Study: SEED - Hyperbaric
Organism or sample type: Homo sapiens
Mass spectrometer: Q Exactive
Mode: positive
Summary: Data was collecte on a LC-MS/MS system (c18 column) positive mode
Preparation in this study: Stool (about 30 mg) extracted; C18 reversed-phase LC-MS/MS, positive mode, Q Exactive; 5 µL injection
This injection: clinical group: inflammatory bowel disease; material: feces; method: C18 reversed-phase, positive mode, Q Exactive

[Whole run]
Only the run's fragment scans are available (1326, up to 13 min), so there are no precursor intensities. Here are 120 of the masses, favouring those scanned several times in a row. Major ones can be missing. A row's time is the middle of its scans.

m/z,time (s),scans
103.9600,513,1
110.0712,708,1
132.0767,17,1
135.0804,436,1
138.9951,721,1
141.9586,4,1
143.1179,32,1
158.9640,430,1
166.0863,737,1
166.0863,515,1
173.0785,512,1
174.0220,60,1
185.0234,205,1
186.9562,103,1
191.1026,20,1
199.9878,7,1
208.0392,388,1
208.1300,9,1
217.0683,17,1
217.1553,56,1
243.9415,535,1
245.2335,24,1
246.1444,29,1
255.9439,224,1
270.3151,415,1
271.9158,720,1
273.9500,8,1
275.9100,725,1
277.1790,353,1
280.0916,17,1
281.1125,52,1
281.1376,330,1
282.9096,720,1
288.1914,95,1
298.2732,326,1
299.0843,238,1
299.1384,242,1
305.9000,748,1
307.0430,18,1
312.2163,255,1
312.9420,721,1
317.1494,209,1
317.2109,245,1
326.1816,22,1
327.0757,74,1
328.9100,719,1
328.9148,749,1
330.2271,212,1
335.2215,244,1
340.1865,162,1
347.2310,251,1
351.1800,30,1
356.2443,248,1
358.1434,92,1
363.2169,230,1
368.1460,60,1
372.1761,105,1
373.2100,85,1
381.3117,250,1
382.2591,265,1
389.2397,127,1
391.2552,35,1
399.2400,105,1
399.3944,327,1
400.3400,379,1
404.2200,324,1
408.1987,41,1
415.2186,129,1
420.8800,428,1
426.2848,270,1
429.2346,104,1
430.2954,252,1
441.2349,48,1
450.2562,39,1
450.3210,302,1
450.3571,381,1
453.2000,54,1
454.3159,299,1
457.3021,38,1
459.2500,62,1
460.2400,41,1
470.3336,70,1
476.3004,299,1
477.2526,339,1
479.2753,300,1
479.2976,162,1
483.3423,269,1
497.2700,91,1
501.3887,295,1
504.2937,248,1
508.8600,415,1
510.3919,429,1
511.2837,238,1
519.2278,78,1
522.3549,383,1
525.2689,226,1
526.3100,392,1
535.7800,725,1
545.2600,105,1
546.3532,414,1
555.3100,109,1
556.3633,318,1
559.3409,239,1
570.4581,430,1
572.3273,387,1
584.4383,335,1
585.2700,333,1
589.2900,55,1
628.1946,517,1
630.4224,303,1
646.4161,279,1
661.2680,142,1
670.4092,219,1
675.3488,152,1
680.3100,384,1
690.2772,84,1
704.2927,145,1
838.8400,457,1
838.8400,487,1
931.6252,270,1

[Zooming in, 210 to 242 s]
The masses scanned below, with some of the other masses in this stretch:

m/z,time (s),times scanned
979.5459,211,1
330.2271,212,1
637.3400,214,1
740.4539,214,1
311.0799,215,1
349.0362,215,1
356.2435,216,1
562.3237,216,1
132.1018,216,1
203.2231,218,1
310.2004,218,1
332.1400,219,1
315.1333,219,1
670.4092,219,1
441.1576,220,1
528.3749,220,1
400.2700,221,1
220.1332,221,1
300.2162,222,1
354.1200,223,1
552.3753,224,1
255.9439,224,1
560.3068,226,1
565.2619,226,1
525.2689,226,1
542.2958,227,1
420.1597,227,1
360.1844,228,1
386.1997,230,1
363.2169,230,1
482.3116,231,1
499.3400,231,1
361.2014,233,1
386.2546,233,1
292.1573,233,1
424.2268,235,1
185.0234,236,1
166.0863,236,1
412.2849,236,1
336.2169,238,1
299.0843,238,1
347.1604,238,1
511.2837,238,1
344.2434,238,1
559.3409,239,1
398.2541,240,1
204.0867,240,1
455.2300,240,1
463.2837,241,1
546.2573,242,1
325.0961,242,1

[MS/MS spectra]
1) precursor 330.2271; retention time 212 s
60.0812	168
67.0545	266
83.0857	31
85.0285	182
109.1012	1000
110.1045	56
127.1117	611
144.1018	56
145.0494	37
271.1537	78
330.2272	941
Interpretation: Likely formula C17H31NO5 ([M+H]+, ion C17H32NO5+). (p = 0.90).
Peaks:
  330.2272 C17H32NO5+ (precursor)
  271.1537 C14H23O5+ (C3H9N lost)
  144.1018 C7H14NO2+ (C10H18O3 lost)
  127.1117 C8H15O+
  109.1012 C8H13+
  85.0285 C4H5O2+
  67.0545 C5H7+
  60.0812 C3H10N+

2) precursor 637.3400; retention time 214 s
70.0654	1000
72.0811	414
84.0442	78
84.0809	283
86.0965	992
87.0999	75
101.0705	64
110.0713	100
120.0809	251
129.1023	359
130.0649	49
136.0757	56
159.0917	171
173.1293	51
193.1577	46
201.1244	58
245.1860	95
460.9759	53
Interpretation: Formula candidates: C26H49N6O12+, score 0.44. Fragments with one fitting formula: 159.0917 C10H11N2+, 136.0757 C8H10NO+, 129.1023 C6H13N2O+, 120.0809 C8H10N+, 110.0713 C5H8N3+, 101.0705 C4H9N2O+, 86.0965 C5H12N+, 84.0809 C5H10N+, 84.0442 C4H6NO+, 72.0811 C4H10N+, 70.0654 C4H8N+. Commonly read as 159.0917 (tryptophan immonium), 120.0809 (phenylalanine immonium), 86.0965 (leucine or isoleucine immonium), though other structures fit.

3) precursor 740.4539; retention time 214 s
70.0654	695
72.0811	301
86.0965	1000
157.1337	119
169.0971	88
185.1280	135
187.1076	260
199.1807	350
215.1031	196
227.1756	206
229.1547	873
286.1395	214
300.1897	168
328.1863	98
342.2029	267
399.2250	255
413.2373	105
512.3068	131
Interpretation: Likely formula C35H61N7O10 ([M+H]+, ion C35H62N7O10+). (p = 0.98). Class: Polypeptides.
Peaks:
  512.3068 C24H42N5O7+
  413.2373 C18H37O10+
  399.2250 C18H31N4O6+
  328.1863 C15H26N3O5+
  300.1897 C12H24N6O3+•
  286.1395 C12H20N3O5+
  229.1547 C11H21N2O3+
  227.1756 C12H23N2O2+
  199.1807 C11H23N2O+
  187.1076 C8H15N2O3+
  185.1280 C9H17N2O2+
  169.0971 C8H13N2O2+
  157.1337 C8H17N2O+
  86.0965 C5H12N+
  72.0811 C4H10N+
  70.0654 C4H8N+

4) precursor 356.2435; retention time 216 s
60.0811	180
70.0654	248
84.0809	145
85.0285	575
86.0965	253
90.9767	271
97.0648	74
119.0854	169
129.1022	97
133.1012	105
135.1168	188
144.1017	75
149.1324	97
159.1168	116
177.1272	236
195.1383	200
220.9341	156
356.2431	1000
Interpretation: [M+H]+ of CAR 12:2;O, C19H33NO5 (rule-based lipid annotation). Only the carbons, unsaturation and extra oxygens of the chain are known.
Peaks:
  356.2431 C19H34NO5+ (precursor)
  195.1383 C12H19O2+ (C7H15NO3 lost)
  177.1272 C12H17O+ (C7H17NO4 lost)
  159.1168 C12H15+
  149.1324 C11H17+
  144.1017 C7H14NO2+
  135.1168 C10H15+
  133.1012 C10H13+
  119.0854 C9H11+
  97.0648 C6H9O+
  86.0965 C5H12N+
  85.0285 C4H5O2+
  84.0809 C5H10N+
  70.0654 C4H8N+
  60.0811 C3H10N+

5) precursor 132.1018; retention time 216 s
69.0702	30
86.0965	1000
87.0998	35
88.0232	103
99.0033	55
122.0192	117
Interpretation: [M+H]+ of C6H13NO2; a weak lead is Leucine, CC(C)CC(N)C(=O)O or something close to it. (p = 0.50). Class: Carboxylic acids and derivatives.
Peaks:
  86.0965 C5H12N+ (CH2O2 lost)

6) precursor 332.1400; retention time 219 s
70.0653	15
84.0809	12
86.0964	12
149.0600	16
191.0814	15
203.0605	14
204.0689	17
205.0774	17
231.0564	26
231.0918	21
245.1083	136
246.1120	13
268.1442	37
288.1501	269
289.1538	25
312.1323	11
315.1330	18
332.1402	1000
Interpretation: Likely formula C17H18FN3O3 ([M+H]+, ion C17H19FN3O3+). (p = 0.97). Class: Quinolines and derivatives.
Peaks:
  332.1402 C17H19FN3O3+ (precursor)
  288.1501 C16H19FN3O+ (CO2 lost)
  268.1442 C16H18N3O+ (CHFO2 lost)
  231.0918 C16H11N2+
  231.0564 C12H8FN2O2+ (C5H11NO lost)
  205.0774 C11H10FN2O+ (C6H9NO2 lost)
  191.0814 C10H11N2O2+ (C7H8FNO lost)
  86.0964 C5H12N+
  84.0809 C5H10N+
  70.0653 C4H8N+

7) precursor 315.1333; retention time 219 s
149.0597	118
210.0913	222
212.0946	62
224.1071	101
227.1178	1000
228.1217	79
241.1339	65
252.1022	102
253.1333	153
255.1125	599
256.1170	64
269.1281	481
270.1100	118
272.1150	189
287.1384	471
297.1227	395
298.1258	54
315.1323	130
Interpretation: Likely formula C17H18N2O4 ([M+H]+, ion C17H19N2O4+). (p = 0.96).
Peaks:
  315.1323 C17H19N2O4+ (precursor)
  297.1227 C17H17N2O3+ (H2O lost)
  287.1384 C16H19N2O3+ (CO lost)
  272.1150 C15H16N2O3+•
  269.1281 C16H17N2O2+ (CH2O2 lost)
  255.1125 C15H15N2O2+ (C2H4O2 lost)
  253.1333 C16H17N2O+ (CH2O3 lost)
  252.1022 C16H14NO2+ (CH5NO2 lost)
  241.1339 C15H17N2O+ (C2H2O3 lost)
  227.1178 C14H15N2O+ (C3H4O3 lost)
  224.1071 C15H14NO+ (C2H5NO3 lost)
  210.0913 C14H12NO+ (C3H7NO3 lost)
  149.0597 C9H9O2+ (C8H10N2O2 lost)
Possible structures for C17H18N2O4 [M+H]+ (probability):
  C=CC1=C(C)C(=O)NC1=Cc1[nH]c(C=O)c(CCC(=O)O)c1C, p=0.18
  C=CC1=C(C)C(=Cc2[nH]c(C=O)c(CCC(=O)O)c2C)NC1=O, p=0.09
  none of these, p=0.73

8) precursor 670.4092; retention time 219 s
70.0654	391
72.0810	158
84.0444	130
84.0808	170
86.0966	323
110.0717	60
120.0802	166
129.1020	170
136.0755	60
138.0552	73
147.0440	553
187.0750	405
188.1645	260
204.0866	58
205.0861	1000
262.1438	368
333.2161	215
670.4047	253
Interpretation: Fragments with one fitting formula: 138.0552 C7H8NO2+, 136.0755 C8H10NO+, 129.1020 C6H13N2O+, 120.0802 C8H10N+, 110.0717 C5H8N3+, 86.0966 C5H12N+, 84.0808 C5H10N+, 84.0444 C4H6NO+, 72.0810 C4H10N+, 70.0654 C4H8N+. Commonly read as 120.0802 (phenylalanine immonium), 86.0966 (leucine or isoleucine immonium), 84.0808 (lysine or pipecolate immonium), though other structures fit.

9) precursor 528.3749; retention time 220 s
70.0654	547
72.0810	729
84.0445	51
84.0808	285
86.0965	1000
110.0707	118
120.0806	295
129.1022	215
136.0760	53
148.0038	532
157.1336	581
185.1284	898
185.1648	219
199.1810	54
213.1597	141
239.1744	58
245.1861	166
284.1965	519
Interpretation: Likely formula C26H49N5O6 ([M+H]+, ion C26H50N5O6+). (p = 0.95). Class: Carboxylic acids and derivatives.
Peaks:
  284.1965 C14H26N3O3+
  245.1861 C12H25N2O3+
  213.1597 C11H21N2O2+
  199.1810 C11H23N2O+
  185.1648 C10H21N2O+
  185.1284 C9H17N2O2+
  157.1336 C8H17N2O+
  136.0760 C8H10NO+
  129.1022 C6H13N2O+
  120.0806 C8H10N+
  110.0707 C5H8N3+
  86.0965 C5H12N+
  84.0808 C5H10N+
  84.0445 C4H6NO+
  72.0810 C4H10N+
  70.0654 C4H8N+

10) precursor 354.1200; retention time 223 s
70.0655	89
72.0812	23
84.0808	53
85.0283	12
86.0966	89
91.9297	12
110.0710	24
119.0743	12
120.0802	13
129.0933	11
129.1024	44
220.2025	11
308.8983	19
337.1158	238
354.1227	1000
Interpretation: Fragments with one fitting formula: 129.1024 C6H13N2O+, 110.0710 C5H8N3+, 86.0966 C5H12N+, 85.0283 C4H5O2+, 84.0808 C5H10N+, 72.0812 C4H10N+, 70.0655 C4H8N+. Commonly read as 86.0966 (leucine or isoleucine immonium), 84.0808 (lysine or pipecolate immonium), 70.0655 (proline immonium), though other structures fit.

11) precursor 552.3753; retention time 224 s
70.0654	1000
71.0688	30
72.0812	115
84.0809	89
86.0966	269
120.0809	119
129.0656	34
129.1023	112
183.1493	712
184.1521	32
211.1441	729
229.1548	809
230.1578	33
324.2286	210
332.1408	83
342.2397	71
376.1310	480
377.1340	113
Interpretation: Likely formula C28H49N5O6 ([M+H]+, ion C28H50N5O6+). (p = 0.95).
Peaks:
  342.2397 C17H32N3O4+
  324.2286 C17H30N3O3+
  229.1548 C11H21N2O3+
  211.1441 C11H19N2O2+
  183.1493 C10H19N2O+
  129.1023 C6H13N2O+
  120.0809 C8H10N+
  86.0966 C5H12N+
  84.0809 C5H10N+
  72.0812 C4H10N+
  70.0654 C4H8N+
Possible structures for C28H49N5O6 [M+H]+ (probability):
  CC(C)CC(N)C(=O)N1CCCC1C(=O)NC(CC(C)C)C(=O)N1CCCC1C(=O)NC(CC(C)C)C(=O)O, p=0.22
  CCC(C)C(N)C(=O)N1CCCC1C(=O)NC(C(=O)N1CCCC1C(=O)NC(C(=O)O)C(C)CC)C(C)CC (in silico), p=0.14
  none of these, p=0.64

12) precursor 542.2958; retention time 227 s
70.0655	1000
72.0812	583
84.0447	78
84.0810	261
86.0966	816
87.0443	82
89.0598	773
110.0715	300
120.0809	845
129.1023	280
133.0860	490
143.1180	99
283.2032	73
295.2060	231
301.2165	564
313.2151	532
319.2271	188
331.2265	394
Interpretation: The ion is C27H44NO10+. This scan alone may not settle the call. (p = 0.95).
Peaks:
  331.2265 C21H31O3+
  319.2271 C20H31O3+
  301.2165 C20H29O2+
  295.2060 C21H27O+
  133.0860 C6H13O3+
  89.0598 C4H9O2+
  87.0443 C4H7O2+

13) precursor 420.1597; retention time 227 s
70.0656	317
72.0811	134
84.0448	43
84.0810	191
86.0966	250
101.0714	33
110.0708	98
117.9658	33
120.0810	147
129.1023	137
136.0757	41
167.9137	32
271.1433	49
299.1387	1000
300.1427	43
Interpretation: Fragments with one fitting formula: 129.1023 C6H13N2O+, 120.0810 C8H10N+, 110.0708 C5H8N3+, 86.0966 C5H12N+, 84.0810 C5H10N+, 72.0811 C4H10N+, 70.0656 C4H8N+. Commonly read as 86.0966 (leucine or isoleucine immonium), 84.0810 (lysine or pipecolate immonium), 70.0656 (proline immonium), though other structures fit.

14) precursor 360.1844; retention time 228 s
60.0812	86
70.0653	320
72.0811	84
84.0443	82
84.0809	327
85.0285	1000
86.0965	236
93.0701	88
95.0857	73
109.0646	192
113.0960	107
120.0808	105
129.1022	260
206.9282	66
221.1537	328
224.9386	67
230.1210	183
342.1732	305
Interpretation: Best ion formula, uncertain: C17H30NO5S+. (p = 0.54).
Peaks:
  342.1732 C17H28NO4S+ (H2O lost)
  230.1210 C11H20NO2S+ (C6H10O3 lost)
  221.1537 C14H21O2+ (C3H9NO3S lost)
  120.0808 C8H10N+
  113.0960 C7H13O+
  109.0646 C7H9O+
  95.0857 C7H11+
  93.0701 C7H9+
  86.0965 C5H12N+
  85.0285 C4H5O2+
  84.0809 C5H10N+
  84.0443 C4H6NO+
  72.0811 C4H10N+
  70.0653 C4H8N+
  60.0812 C3H10N+

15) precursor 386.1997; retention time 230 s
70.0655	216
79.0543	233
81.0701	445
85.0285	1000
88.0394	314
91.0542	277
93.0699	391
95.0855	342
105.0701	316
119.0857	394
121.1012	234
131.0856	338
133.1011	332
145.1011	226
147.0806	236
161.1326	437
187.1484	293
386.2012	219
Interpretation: Best ion formula, uncertain: C19H32NO5S+. (p = 0.70).
Peaks:
  386.2012 C19H32NO5S+ (precursor)
  187.1484 C14H19+ (C5H13NO5S lost)
  161.1326 C12H17+
  147.0806 C10H11O+
  145.1011 C11H13+
  133.1011 C10H13+
  131.0856 C10H11+
  121.1012 C9H13+
  119.0857 C9H11+
  105.0701 C8H9+
  95.0855 C7H11+
  93.0699 C7H9+
  91.0542 C7H7+
  88.0394 C3H6NO2+
  85.0285 C4H5O2+
  81.0701 C6H9+
  79.0543 C6H7+
  70.0655 C4H8N+

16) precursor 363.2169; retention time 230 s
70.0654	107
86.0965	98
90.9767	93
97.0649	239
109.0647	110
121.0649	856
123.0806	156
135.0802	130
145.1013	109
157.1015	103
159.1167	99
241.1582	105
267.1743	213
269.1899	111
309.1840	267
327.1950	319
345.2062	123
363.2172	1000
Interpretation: C21H30O5, seen as [M+H]+. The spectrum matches Hydrocortisone, CC12CCC(=O)C=C1CCC1C2C(O)CC2(C)C1CCC2(O)C(=O)CO (MSI level 2).
Peaks:
  363.2172 C21H31O5+ (precursor)
  345.2062 C21H29O4+ (H2O lost)
  327.1950 C21H27O3+ (2 H2O lost)
  309.1840 C21H25O2+ (3 H2O lost)
  269.1899 C19H25O+ (C2H6O4 lost)
  267.1743 C19H23O+
  241.1582 C17H21O+ (C4H10O4 lost)
  159.1167 C12H15+
  157.1015 C12H13+
  145.1013 C11H13+
  135.0802 C9H11O+
  123.0806 C8H11O+
  121.0649 C8H9O+
  109.0647 C7H9O+
  97.0649 C6H9O+

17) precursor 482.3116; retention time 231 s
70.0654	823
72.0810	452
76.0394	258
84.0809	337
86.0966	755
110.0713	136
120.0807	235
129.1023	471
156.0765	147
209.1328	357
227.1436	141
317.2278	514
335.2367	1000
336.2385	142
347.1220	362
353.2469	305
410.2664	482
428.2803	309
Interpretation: Likely formula C26H43NO7 ([M+H]+, ion C26H44NO7+). (p = 0.76).
Peaks:
  428.2803 C26H38NO4+ (3 H2O lost)
  410.2664 C23H38O6+•
  353.2469 C24H33O2+
  335.2367 C24H31O+
  227.1436 C16H19O+
  209.1328 C16H17+
  120.0807 C8H10N+
  86.0966 C5H12N+
  84.0809 C5H10N+
  76.0394 C2H6NO2+
  72.0810 C4H10N+
  70.0654 C4H8N+
Possible structures for C26H43NO7 [M+H]+ (probability):
  CC(CCC(=O)NCC(=O)O)C1CCC2C3C(O)C(O)C4CC(O)CCC4(C)C3CC(O)C12C (in silico), p=0.07
  CC(CCC(=O)NCC(=O)O)C1CCC2C3C(O)CC4C(O)C(O)CCC4(C)C3CC(O)C12C, p=0.06
  CC(CCC(=O)NCC(=O)O)C1CCC2C3C(O)CC4CC(O)CC(O)C4(C)C3CC(O)C12C (in silico), p=0.03
  none of these, p=0.84

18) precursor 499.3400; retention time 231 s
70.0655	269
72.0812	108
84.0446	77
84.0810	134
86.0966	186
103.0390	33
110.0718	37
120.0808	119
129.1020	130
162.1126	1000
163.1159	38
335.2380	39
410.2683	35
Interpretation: Elutes with scan 17, and the two masses fit one molecule, C26H43NO7, as [M+H]+ there and [M+NH4]+ here. Without that clue: Fragments with one fitting formula: 162.1126 C7H16NO3+, 129.1020 C6H13N2O+, 120.0808 C8H10N+, 86.0966 C5H12N+, 84.0810 C5H10N+, 84.0446 C4H6NO+, 72.0812 C4H10N+, 70.0655 C4H8N+. Commonly read as 86.0966 (leucine or isoleucine immonium), 70.0655 (proline immonium), though other structures fit.

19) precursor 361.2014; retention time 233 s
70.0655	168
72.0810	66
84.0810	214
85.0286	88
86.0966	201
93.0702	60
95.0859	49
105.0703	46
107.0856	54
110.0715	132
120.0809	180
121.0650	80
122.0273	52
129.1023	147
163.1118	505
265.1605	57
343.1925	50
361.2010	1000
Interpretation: Formula candidates: C14H29N6O3S+, score 0.15. Fragments with one fitting formula: 163.1118 C11H15O+, 129.1023 C6H13N2O+, 121.0650 C8H9O+, 120.0809 C8H10N+, 110.0715 C5H8N3+, 107.0856 C8H11+, 105.0703 C8H9+, 95.0859 C7H11+, 93.0702 C7H9+, 86.0966 C5H12N+, 85.0286 C4H5O2+, 84.0810 C5H10N+, 72.0810 C4H10N+, 70.0655 C4H8N+. Commonly read as 120.0809 (phenylalanine immonium), 110.0715 (histidine immonium), 86.0966 (leucine or isoleucine immonium), though other structures fit.

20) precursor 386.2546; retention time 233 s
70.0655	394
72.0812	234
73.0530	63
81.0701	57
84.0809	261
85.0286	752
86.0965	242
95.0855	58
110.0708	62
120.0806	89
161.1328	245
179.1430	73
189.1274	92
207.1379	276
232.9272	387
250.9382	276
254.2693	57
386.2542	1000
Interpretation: Level 3: CAR 13:2;O2 | C20H35NO6 | [M+H]+.
Peaks:
  386.2542 C20H36NO6+ (precursor)
  207.1379 C13H19O2+ (C7H17NO4 lost)
  189.1274 C13H17O+
  179.1430 C12H19O+
  161.1328 C12H17+
  120.0806 C8H10N+
  95.0855 C7H11+
  86.0965 C5H12N+
  85.0286 C4H5O2+
  84.0809 C5H10N+
  81.0701 C6H9+
  72.0812 C4H10N+
  70.0655 C4H8N+

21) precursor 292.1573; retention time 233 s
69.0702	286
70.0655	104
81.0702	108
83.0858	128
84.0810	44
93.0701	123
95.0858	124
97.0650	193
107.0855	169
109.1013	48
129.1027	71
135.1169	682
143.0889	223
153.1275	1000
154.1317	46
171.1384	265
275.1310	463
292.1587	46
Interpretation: Likely formula C13H25NO4S ([M+H]+, ion C13H26NO4S+). (p = 0.98).
Peaks:
  292.1587 C13H26NO4S+ (precursor)
  275.1310 C13H23O4S+ (NH3 lost)
  171.1384 C10H19O2+ (C3H7NO2S lost)
  153.1275 C10H17O+ (C3H9NO3S lost)
  143.0889 C8H15S+ (C5H11NO4 lost)
  135.1169 C10H15+
  109.1013 C8H13+ (C5H13NO4S lost)
  107.0855 C8H11+
  97.0650 C6H9O+ (C7H17NO3S lost)
  95.0858 C7H11+ (C6H15NO4S lost)
  93.0701 C7H9+
  84.0810 C5H10N+
  83.0858 C6H11+
  81.0702 C6H9+
  70.0655 C4H8N+
  69.0702 C5H9+
Possible structures for C13H25NO4S [M+H]+ (probability):
  CCCCCCCC(CC(=O)O)SCC(N)C(=O)O (in silico), p=0.17
  none of these, p=0.83

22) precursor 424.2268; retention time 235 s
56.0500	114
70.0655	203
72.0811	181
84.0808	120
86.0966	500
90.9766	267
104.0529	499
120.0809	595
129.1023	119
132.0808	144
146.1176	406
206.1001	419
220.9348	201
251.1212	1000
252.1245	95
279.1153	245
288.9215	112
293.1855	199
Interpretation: Likely formula C21H33N3O4S ([M+H]+, ion C21H34N3O4S+). (p = 0.99).
Peaks:
  293.1855 C16H25N2O3+ (C5H9NOS lost)
  279.1153 C14H19N2O2S+ (C7H15NO2 lost)
  251.1212 C13H19N2OS+ (C8H15NO3 lost)
  206.1001 C12H16NS+
  146.1176 C7H16NO2+
  132.0808 C9H10N+
  129.1023 C6H13N2O+
  120.0809 C8H10N+
  104.0529 C4H10NS+
  86.0966 C5H12N+
  84.0808 C5H10N+
  72.0811 C4H10N+
  70.0655 C4H8N+
  56.0500 C3H6N+
Possible structures for C21H33N3O4S [M+H]+ (probability):
  COC(=O)C(CC(C)C)NC(=O)C(Cc1ccccc1)NC(=O)C(N)CCSC (in silico), p=0.14
  CCC(C)C(NC(=O)C(Cc1ccccc1)NC(=O)C(N)CCSC)C(=O)OC (in silico), p=0.03
  none of these, p=0.83

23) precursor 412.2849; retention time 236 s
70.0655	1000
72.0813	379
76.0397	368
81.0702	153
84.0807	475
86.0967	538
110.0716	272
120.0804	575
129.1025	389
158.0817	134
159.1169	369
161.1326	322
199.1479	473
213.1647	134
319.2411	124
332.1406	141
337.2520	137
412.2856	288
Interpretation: Best ion formula, uncertain: C26H38NO3+. (p = 0.54).
Peaks:
  412.2856 C26H38NO3+ (precursor)
  337.2520 C24H33O+ (C2H5NO2 lost)
  319.2411 C24H31+ (C2H7NO3 lost)
  213.1647 C16H21+ (C10H17NO3 lost)
  199.1479 C15H19+
  161.1326 C12H17+
  159.1169 C12H15+
  158.0817 C7H12NO3+
  120.0804 C8H10N+
  86.0967 C5H12N+
  84.0807 C5H10N+
  81.0702 C6H9+
  76.0397 C2H6NO2+
  72.0813 C4H10N+
  70.0655 C4H8N+

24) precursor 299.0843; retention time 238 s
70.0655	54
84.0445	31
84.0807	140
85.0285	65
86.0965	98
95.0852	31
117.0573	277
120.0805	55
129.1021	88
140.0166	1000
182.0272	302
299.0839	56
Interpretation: Likely formula C16H14N2O2S ([M+H]+, ion C16H15N2O2S+). (p = 0.96).
Peaks:
  299.0839 C16H15N2O2S+ (precursor)
  182.0272 C8H8NO2S+ (C8H7N lost)
  140.0166 C6H6NOS+ (C10H9NO lost)
  120.0805 C8H10N+ (C8H5NO2S lost)
  117.0573 C8H7N+•
  85.0285 C4H5O2+
  70.0655 C4H8N+
Possible structures for C16H14N2O2S [M+H]+ (probability):
  CC(=O)Nc1ccc(O)c(Sc2c[nH]c3ccccc23)c1 (in silico), p=0.17
  none of these, p=0.83

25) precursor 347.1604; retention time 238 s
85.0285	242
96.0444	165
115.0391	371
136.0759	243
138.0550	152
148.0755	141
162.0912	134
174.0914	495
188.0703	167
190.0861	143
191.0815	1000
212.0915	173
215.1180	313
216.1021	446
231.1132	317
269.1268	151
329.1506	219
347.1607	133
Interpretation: Best ion formula, uncertain: C18H23N2O5+. (p = 0.75).
Peaks:
  347.1607 C18H23N2O5+ (precursor)
  329.1506 C18H21N2O4+ (H2O lost)
  269.1268 C13H19NO5+•
  231.1132 C13H15N2O2+ (C5H8O3 lost)
  216.1021 C13H14NO2+ (C5H9NO3 lost)
  215.1180 C13H15N2O+ (C5H8O4 lost)
  212.0915 C10H14NO4+ (C8H9NO lost)
  191.0815 C10H11N2O2+ (C8H12O3 lost)
  190.0861 C11H12NO2+ (C7H11NO3 lost)
  188.0703 C11H10NO2+ (C7H13NO3 lost)
  174.0914 C11H12NO+ (C7H11NO4 lost)
  162.0912 C10H12NO+ (C8H11NO4 lost)
  148.0755 C9H10NO+ (C9H13NO4 lost)
  138.0550 C7H8NO2+
  136.0759 C8H10NO+
  115.0391 C5H7O3+
  96.0444 C5H6NO+
  85.0285 C4H5O2+

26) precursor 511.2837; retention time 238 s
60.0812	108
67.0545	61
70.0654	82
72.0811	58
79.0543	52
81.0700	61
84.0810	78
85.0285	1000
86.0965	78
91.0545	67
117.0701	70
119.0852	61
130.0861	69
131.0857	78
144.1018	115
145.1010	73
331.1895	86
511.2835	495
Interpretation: Formula candidates: C26H43N2O6S+, score 0.77. Under C26H43N2O6S+: peaks explained: 331.1895 C20H27O4+, 145.1010 C11H13+, 144.1018 C7H14NO2+, 131.0857 C10H11+, 130.0861 C6H12NO2+, 119.0852 C9H11+, 117.0701 C9H9+, 91.0545 C7H7+, 86.0965 C5H12N+, 85.0285 C4H5O2+, 84.0810 C5H10N+, 81.0700 C6H9+, 79.0543 C6H7+, 72.0811 C4H10N+, 70.0654 C4H8N+, 67.0545 C5H7+, 60.0812 C3H10N+.

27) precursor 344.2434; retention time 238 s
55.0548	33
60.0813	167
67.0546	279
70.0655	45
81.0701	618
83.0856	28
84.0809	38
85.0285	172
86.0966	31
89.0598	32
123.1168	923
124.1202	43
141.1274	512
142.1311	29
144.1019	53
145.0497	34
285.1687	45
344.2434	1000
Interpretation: Likely formula C18H33NO5 ([M+H]+, ion C18H34NO5+). (p = 0.86).
Peaks:
  344.2434 C18H34NO5+ (precursor)
  144.1019 C7H14NO2+
  141.1274 C9H17O+
  123.1168 C9H15+
  85.0285 C4H5O2+
  84.0809 C5H10N+
  81.0701 C6H9+
  70.0655 C4H8N+
  67.0546 C5H7+
  60.0813 C3H10N+

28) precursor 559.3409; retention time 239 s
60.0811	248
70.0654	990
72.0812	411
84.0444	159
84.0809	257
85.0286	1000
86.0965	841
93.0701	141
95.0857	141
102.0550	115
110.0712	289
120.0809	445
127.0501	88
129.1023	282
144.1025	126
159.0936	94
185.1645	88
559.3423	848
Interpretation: Fragments with one fitting formula: 144.1025 C7H14NO2+, 129.1023 C6H13N2O+, 127.0501 C5H7N2O2+, 120.0809 C8H10N+, 110.0712 C5H8N3+, 102.0550 C4H8NO2+, 95.0857 C7H11+, 93.0701 C7H9+, 86.0965 C5H12N+, 85.0286 C4H5O2+, 84.0809 C5H10N+, 84.0444 C4H6NO+, 72.0812 C4H10N+, 70.0654 C4H8N+, 60.0811 C3H10N+. Commonly read as 120.0809 (phenylalanine immonium), 110.0712 (histidine immonium), 86.0965 (leucine or isoleucine immonium), though other structures fit.

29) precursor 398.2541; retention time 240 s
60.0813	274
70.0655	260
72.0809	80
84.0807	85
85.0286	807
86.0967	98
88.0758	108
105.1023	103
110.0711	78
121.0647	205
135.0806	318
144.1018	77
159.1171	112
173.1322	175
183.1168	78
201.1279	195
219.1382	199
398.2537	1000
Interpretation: acylcarnitine; CAR 14:3;O2; C21H35NO6; [M+H]+.
Peaks:
  398.2537 C21H36NO6+ (precursor)
  219.1382 C14H19O2+ (C7H17NO4 lost)
  201.1279 C14H17O+
  183.1168 C14H15+
  173.1322 C13H17+
  159.1171 C12H15+
  144.1018 C7H14NO2+
  135.0806 C9H11O+
  121.0647 C8H9O+
  88.0758 C4H10NO+
  86.0967 C5H12N+
  85.0286 C4H5O2+
  84.0807 C5H10N+
  72.0809 C4H10N+
  70.0655 C4H8N+
  60.0813 C3H10N+

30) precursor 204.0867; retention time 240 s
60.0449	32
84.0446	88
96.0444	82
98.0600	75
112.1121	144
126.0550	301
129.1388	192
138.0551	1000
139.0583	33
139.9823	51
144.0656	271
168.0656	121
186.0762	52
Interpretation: The ion is C8H14NO5+. (p = 1.00). Class: Organooxygen compounds.
Peaks:
  186.0762 C8H12NO4+ (H2O lost)
  168.0656 C8H10NO3+ (2 H2O lost)
  144.0656 C6H10NO3+ (C2H4O2 lost)
  138.0551 C7H8NO2+
  126.0550 C6H8NO2+ (C2H6O3 lost)
  98.0600 C5H8NO+ (C3H6O4 lost)
  96.0444 C5H6NO+ (C3H8O4 lost)
  84.0446 C4H6NO+ (C4H8O4 lost)

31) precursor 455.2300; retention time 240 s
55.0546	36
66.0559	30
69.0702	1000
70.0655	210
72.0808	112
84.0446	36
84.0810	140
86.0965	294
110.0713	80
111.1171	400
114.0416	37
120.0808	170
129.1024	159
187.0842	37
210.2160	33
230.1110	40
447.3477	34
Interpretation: Fragments with one fitting formula: 129.1024 C6H13N2O+, 120.0808 C8H10N+, 111.1171 C8H15+, 110.0713 C5H8N3+, 86.0965 C5H12N+, 84.0810 C5H10N+, 72.0808 C4H10N+, 70.0655 C4H8N+, 69.0702 C5H9+. Commonly read as 120.0808 (phenylalanine immonium), 86.0965 (leucine or isoleucine immonium), 70.0655 (proline immonium), though other structures fit.

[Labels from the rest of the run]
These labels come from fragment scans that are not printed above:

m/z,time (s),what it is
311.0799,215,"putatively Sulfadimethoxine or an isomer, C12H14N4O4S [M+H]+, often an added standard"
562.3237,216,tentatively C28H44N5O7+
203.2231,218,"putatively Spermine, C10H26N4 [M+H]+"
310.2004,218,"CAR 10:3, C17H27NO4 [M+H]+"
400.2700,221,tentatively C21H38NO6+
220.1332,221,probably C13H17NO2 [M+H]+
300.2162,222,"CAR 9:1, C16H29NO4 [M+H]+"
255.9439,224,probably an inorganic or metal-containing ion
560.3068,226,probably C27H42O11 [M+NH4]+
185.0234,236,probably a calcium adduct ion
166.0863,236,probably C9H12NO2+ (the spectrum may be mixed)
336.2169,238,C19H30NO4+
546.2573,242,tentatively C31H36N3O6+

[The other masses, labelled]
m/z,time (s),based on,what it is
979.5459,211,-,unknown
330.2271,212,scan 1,probably C17H31NO5 [M+H]+
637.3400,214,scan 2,unknown
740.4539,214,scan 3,probably C35H61N7O10 [M+H]+
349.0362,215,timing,"probably [M+K]+ of the molecule that gives 311.0799 (putatively Sulfadimethoxine or an isomer), often an added standard"
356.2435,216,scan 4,"CAR 12:2;O, C19H33NO5 [M+H]+"
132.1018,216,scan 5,"tentatively Leucine or an isomer, C6H13NO2 [M+H]+"
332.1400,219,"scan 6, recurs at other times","probably C17H18FN3O3 [M+H]+ (perhaps background, or a peak's tail)"
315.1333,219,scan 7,probably C17H18N2O4 [M+H]+
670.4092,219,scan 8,unknown
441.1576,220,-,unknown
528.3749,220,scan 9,probably C26H49N5O6 [M+H]+
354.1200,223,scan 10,unknown
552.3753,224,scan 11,probably C28H49N5O6 [M+H]+
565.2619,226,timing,probably [M+Na]+ of the molecule that gives 560.3068 (C27H42O11)
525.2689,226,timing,probably [M+H-H2O]+ of the molecule that gives 560.3068 (C27H42O11)
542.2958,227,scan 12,probably C27H44NO10+
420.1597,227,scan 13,unknown
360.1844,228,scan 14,tentatively C17H30NO5S+
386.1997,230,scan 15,tentatively C19H32NO5S+
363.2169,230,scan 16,"putatively Hydrocortisone, C21H30O5 [M+H]+"
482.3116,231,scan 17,probably C26H43NO7 [M+H]+
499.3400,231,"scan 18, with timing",probably [M+NH4]+ of the molecule that gives 482.3116 (C26H43NO7)
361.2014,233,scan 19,unknown
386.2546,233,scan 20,"CAR 13:2;O2, C20H35NO6 [M+H]+"
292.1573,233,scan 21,probably C13H25NO4S [M+H]+
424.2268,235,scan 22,probably C21H33N3O4S [M+H]+
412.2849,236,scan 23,tentatively C26H38NO3+
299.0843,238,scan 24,probably C16H14N2O2S [M+H]+
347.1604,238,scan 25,tentatively C18H23N2O5+
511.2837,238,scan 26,unknown
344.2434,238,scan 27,probably C18H33NO5 [M+H]+
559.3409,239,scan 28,unknown
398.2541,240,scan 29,"CAR 14:3;O2, C21H35NO6 [M+H]+"
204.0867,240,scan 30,C8H14NO5+
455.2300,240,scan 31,unknown
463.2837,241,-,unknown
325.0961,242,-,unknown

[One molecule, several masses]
- At 215 s, 2 masses probably come from one molecule, putatively Sulfadimethoxine or an isomer (C12H14N4O4S), often an added standard: 311.0799 [M+H]+ and 349.0362 [M+K]+.
- At 226 s, 3 masses probably come from one molecule, C27H42O11: 560.3068 [M+NH4]+, 565.2619 [M+Na]+ and 525.2689 [M+H-H2O]+.
- At 231 s, 2 masses probably come from one molecule, C26H43NO7: 482.3116 [M+H]+ and 499.3400 [M+NH4]+.